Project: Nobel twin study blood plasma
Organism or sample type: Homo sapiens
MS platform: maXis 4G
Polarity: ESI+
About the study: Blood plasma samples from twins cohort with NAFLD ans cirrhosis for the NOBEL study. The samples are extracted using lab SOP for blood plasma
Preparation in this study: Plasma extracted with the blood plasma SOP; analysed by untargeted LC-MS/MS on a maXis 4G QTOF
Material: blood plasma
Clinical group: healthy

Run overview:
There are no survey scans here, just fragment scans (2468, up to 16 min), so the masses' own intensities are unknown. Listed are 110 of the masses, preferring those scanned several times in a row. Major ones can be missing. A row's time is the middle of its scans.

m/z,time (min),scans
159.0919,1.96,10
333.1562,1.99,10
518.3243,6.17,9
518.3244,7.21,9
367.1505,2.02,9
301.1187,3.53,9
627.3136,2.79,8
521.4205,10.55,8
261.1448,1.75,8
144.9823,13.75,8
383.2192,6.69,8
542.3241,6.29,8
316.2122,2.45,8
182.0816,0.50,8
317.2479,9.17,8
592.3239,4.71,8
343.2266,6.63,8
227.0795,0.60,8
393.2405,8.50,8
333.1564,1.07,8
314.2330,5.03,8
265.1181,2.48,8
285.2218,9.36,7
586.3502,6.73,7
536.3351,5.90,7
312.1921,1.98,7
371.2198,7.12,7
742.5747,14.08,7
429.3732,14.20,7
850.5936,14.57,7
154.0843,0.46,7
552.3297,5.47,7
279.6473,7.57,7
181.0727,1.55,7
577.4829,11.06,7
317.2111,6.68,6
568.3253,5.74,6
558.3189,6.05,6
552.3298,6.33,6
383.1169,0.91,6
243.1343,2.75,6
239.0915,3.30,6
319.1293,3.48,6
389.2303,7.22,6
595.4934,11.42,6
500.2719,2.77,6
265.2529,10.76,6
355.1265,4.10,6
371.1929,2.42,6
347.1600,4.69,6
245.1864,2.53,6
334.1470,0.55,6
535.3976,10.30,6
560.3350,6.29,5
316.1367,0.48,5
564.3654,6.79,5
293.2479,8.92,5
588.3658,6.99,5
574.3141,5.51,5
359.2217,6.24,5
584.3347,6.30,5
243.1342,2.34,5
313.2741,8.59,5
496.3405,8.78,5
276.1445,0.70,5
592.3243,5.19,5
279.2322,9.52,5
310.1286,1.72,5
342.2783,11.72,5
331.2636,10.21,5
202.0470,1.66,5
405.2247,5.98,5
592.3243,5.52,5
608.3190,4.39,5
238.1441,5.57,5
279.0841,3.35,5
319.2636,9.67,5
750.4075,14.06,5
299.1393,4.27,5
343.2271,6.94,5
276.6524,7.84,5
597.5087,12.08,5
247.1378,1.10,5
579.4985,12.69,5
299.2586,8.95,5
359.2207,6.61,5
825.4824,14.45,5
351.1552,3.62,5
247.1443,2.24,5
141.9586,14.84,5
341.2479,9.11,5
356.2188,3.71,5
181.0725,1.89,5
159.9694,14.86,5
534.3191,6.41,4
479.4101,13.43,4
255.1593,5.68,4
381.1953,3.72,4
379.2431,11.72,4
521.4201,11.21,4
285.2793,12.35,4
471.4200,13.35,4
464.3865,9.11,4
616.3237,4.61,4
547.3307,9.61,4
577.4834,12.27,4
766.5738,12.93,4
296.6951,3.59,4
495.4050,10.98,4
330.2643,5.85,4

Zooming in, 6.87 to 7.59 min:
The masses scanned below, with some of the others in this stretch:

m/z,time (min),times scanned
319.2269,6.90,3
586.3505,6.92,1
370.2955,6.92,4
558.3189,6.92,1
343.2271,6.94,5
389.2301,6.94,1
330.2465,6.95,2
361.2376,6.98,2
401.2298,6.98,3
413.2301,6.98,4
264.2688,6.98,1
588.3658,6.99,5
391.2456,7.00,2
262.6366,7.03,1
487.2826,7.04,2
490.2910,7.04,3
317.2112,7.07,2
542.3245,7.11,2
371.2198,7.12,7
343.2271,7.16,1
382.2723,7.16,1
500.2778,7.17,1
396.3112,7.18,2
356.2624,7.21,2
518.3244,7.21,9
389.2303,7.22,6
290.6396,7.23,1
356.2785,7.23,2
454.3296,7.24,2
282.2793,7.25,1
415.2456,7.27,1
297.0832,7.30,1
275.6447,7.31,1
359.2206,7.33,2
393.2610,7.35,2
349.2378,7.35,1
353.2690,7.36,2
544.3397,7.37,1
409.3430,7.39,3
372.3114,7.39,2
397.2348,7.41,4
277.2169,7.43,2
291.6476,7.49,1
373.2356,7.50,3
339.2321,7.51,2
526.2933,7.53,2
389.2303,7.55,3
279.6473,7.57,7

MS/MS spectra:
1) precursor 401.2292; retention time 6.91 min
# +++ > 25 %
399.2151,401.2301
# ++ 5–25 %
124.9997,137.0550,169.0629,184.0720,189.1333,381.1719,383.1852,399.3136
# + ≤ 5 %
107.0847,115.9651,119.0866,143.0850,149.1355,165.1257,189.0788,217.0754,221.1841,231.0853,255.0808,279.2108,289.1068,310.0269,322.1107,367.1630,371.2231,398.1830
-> Formula: undetermined. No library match.

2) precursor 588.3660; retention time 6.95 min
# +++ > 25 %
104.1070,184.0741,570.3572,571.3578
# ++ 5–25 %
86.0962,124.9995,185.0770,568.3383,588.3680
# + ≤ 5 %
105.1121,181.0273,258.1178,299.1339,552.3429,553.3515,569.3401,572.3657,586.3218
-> Likely formula C30H54NO8P ([M+H]+, ion C30H55NO8P+). (p = 0.92). Class: Glycerophospholipids.
Peak formulas, by exact mass:
  86.0962 C5H12N+
  104.1070 C5H14NO+
  124.9995 C2H6O4P+
  184.0741 C5H15NO4P+
  570.3572 C30H53NO7P+
  588.3680 precursor

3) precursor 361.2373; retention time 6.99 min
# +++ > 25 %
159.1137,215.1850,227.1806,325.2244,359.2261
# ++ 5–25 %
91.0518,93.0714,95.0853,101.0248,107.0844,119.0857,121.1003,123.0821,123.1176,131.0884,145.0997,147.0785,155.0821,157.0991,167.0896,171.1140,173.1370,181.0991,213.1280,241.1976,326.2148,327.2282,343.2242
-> The ion is C22H33O4+. Some main peaks are unassigned, so the spectrum may be mixed.

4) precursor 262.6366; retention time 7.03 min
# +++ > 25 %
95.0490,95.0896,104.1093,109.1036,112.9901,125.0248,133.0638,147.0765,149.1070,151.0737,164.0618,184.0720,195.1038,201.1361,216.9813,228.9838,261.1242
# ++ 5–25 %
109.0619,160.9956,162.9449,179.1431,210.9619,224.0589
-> Formula: undetermined. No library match.

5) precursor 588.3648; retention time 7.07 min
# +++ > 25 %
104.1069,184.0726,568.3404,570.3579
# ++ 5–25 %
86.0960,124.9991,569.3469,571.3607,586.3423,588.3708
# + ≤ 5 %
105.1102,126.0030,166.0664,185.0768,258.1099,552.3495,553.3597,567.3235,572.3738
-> Likely formula C30H54NO8P ([M+H]+, ion C30H55NO8P+). (p = 0.91). Class: Glycerophospholipids.
Peak formulas, by exact mass:
  86.0960 C5H12N+
  104.1069 C5H14NO+
  124.9991 C2H6O4P+
  184.0726 C5H15NO4P+
  569.3469 C30H52NO7P+•
  588.3708 precursor

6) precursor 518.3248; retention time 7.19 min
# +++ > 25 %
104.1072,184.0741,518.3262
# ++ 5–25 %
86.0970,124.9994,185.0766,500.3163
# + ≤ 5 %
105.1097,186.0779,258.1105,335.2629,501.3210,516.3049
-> Lipid: LPC 18:3 (C26H48NO7P, [M+H]+).
Peak formulas, by exact mass:
  86.0970 C5H12N+
  104.1072 C5H14NO+
  124.9994 C2H6O4P+
  184.0741 C5H15NO4P+
  518.3262 precursor

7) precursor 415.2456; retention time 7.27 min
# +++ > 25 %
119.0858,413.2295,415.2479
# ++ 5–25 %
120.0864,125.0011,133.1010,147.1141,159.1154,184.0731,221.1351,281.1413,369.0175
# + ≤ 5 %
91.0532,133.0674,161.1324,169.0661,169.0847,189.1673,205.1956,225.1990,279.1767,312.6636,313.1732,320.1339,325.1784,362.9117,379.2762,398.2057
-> Ion formula probably C23H36NaO5+.

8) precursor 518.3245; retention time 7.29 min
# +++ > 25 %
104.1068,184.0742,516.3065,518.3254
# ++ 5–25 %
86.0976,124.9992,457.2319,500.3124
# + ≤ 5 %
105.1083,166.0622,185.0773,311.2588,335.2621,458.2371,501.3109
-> LPC 18:3, C26H48NO7P, [M+H]+; lysophosphatidylcholine by its class-specific fragments.
Peak formulas, by exact mass:
  104.1068 C5H14NO+
  124.9992 C2H6O4P+
  184.0742 C5H15NO4P+
  500.3124 C26H47NO6P+
  518.3254 precursor

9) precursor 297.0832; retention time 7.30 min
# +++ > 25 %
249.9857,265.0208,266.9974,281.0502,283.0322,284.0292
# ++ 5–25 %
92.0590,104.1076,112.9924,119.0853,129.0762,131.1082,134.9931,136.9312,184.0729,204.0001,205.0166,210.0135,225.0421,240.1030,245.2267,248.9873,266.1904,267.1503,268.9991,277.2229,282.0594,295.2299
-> Fragments with one fitting formula: 119.0853 C9H11+. Formula: undetermined. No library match.

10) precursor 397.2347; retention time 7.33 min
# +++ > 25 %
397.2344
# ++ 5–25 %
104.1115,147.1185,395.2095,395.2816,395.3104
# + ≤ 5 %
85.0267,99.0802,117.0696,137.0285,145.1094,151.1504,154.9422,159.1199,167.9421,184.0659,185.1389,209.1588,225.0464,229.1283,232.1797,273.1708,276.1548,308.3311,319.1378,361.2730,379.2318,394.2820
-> Ion formula probably C23H34NaO4+. This scan alone may not settle the call.

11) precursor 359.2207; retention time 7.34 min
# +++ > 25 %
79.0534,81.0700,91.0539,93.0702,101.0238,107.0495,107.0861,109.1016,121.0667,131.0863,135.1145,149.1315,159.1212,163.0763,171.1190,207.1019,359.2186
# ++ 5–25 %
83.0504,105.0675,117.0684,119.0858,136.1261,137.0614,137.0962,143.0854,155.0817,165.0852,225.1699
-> Ion formula probably C20H32NaO4+. This scan alone may not settle the call. (p = 0.79).
Peak formulas, by exact mass:
  79.0534 C6H7+
  81.0700 C6H9+
  91.0539 C7H7+
  93.0702 C7H9+
  101.0238 C4H5O3+
  107.0495 C7H7O+
  107.0861 C8H11+
  109.1016 C8H13+
  119.0858 C9H11+
  131.0863 C10H11+
  137.0962 C9H13O+
  143.0854 C11H11+
  163.0763 C10H11O2+
  207.1019 C12H15O3+
  359.2186 precursor

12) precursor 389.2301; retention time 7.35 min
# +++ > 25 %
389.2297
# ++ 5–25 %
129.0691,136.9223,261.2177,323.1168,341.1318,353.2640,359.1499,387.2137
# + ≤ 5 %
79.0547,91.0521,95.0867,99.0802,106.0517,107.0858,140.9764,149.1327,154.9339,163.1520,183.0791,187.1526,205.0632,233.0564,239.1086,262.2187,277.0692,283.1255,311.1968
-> Ion formula probably C21H34NaO5+.

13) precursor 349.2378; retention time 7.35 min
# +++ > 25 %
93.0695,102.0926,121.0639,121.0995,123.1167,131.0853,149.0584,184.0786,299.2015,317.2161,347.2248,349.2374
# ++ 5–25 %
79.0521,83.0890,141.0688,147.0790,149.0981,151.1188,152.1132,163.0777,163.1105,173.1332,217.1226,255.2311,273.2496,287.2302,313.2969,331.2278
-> The ion is C21H33O4+.

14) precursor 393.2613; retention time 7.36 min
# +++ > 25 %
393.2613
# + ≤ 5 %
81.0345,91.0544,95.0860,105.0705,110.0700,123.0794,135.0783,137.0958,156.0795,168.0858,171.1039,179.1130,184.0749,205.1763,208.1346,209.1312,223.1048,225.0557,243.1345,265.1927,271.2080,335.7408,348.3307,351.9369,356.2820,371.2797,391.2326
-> Fragments with one fitting formula: 137.0958 C9H13O+, 105.0705 C8H9+, 95.0860 C7H11+, 91.0544 C7H7+. Formula: undetermined. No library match.

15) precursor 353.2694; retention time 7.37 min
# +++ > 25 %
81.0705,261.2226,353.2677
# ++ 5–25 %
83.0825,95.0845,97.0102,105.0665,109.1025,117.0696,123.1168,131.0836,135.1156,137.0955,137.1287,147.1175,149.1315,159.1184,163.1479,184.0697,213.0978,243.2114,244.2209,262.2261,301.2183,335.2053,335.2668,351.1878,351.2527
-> The ion is C21H37O4+.

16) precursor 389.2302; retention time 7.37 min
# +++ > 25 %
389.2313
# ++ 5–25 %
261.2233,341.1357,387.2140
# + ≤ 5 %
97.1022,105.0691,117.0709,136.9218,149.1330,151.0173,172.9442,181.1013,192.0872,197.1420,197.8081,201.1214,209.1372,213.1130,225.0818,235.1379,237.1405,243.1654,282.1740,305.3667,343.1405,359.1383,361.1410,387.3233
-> Ion formula probably C21H34NaO5+.

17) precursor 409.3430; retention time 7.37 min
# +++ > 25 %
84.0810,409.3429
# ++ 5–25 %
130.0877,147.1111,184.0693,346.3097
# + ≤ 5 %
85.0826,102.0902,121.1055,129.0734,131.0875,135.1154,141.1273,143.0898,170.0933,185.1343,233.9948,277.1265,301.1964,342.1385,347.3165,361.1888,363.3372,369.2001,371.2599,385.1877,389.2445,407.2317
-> Likely formula C24H44N2O3 ([M+H]+, ion C24H45N2O3+). (p = 0.97). Class: Carboxylic acids and derivatives.
Peak formulas, by exact mass:
  84.0810 C5H10N+
  141.1273 C9H17O+
  346.3097 C23H40NO+
  363.3372 C23H43N2O+
  409.3429 precursor

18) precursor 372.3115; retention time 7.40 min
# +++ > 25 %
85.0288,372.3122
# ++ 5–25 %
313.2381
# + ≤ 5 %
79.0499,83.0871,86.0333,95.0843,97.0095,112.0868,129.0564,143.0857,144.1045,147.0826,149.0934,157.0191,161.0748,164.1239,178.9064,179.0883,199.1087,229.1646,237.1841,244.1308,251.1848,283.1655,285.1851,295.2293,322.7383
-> The ion is C21H42NO4+. (p = 1.00). Class: Fatty Acyls.
Peak formulas, by exact mass:
  85.0288 C4H5O2+
  313.2381 C18H33O4+
  372.3122 precursor

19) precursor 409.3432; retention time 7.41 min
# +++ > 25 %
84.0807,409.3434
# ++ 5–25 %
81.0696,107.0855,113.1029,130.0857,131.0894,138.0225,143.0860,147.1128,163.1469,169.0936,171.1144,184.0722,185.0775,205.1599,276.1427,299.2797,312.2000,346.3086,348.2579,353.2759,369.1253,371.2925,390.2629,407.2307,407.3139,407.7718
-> Fragments with one fitting formula: 147.1128 C6H15N2O2+, 143.0860 C11H11+, 107.0855 C8H11+, 84.0807 C5H10N+, 81.0696 C6H9+. Formula: undetermined. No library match.

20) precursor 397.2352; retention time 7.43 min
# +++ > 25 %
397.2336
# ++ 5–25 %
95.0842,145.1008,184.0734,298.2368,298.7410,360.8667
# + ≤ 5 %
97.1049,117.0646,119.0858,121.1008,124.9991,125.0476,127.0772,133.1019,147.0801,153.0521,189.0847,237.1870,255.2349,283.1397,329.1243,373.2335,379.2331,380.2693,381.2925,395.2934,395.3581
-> Fragments with one fitting formula: 147.0801 C10H11O+, 145.1008 C11H13+, 121.1008 C9H13+, 119.0858 C9H11+. Formula: undetermined. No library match.

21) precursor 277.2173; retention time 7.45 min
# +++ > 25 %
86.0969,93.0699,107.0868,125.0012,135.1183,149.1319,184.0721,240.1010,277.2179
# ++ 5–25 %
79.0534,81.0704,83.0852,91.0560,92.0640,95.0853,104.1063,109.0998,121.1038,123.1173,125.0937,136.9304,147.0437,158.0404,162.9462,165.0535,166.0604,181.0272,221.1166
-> Fragments with one fitting formula: 123.1173 C9H15+, 95.0853 C7H11+, 93.0699 C7H9+, 86.0969 C5H12N+, 83.0852 C6H11+, 81.0704 C6H9+. Formula: undetermined. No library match.

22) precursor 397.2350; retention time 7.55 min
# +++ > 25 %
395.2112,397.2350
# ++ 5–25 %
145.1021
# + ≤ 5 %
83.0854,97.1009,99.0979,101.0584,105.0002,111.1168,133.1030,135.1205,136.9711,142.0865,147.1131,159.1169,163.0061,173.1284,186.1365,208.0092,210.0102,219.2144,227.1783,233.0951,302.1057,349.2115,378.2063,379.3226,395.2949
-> Ion formula probably C23H34NaO4+. This scan alone may not settle the call.

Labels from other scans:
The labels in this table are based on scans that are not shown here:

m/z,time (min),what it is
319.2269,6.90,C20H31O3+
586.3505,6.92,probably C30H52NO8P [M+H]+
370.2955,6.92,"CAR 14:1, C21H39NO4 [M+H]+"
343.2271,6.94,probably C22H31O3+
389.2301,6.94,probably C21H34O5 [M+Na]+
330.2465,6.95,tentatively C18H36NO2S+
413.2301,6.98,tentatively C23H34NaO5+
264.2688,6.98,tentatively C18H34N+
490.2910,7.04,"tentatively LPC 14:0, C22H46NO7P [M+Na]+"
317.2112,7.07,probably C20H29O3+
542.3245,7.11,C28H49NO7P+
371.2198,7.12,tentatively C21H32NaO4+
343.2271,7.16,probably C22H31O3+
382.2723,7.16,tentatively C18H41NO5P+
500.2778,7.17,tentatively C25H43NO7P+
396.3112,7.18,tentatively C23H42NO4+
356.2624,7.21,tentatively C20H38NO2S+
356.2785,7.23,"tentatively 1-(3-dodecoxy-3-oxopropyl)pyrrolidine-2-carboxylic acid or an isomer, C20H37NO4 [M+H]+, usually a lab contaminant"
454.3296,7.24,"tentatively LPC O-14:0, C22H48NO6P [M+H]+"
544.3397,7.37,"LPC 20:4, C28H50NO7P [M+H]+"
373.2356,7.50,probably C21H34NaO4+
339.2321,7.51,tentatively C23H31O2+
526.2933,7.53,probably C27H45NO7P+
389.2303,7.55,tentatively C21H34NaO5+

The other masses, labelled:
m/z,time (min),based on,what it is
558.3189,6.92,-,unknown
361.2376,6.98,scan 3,probably C22H33O4+ (the spectrum may be mixed)
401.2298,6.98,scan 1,unknown
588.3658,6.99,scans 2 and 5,probably C30H54NO8P [M+H]+
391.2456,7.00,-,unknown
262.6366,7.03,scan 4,unknown
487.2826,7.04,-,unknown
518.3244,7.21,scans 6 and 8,"LPC 18:3, C26H48NO7P [M+H]+"
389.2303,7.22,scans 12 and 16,tentatively C21H34NaO5+
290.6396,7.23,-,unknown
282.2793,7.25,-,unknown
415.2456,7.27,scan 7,tentatively C23H36NaO5+
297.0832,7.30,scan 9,unknown
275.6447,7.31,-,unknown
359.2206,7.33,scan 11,tentatively C20H32NaO4+
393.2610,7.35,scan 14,unknown
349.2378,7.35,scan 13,probably C21H33O4+
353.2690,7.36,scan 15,probably C21H37O4+
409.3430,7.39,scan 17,probably C24H44N2O3 [M+H]+
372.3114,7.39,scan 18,C21H42NO4+
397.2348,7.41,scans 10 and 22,tentatively C23H34NaO4+
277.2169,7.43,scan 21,unknown
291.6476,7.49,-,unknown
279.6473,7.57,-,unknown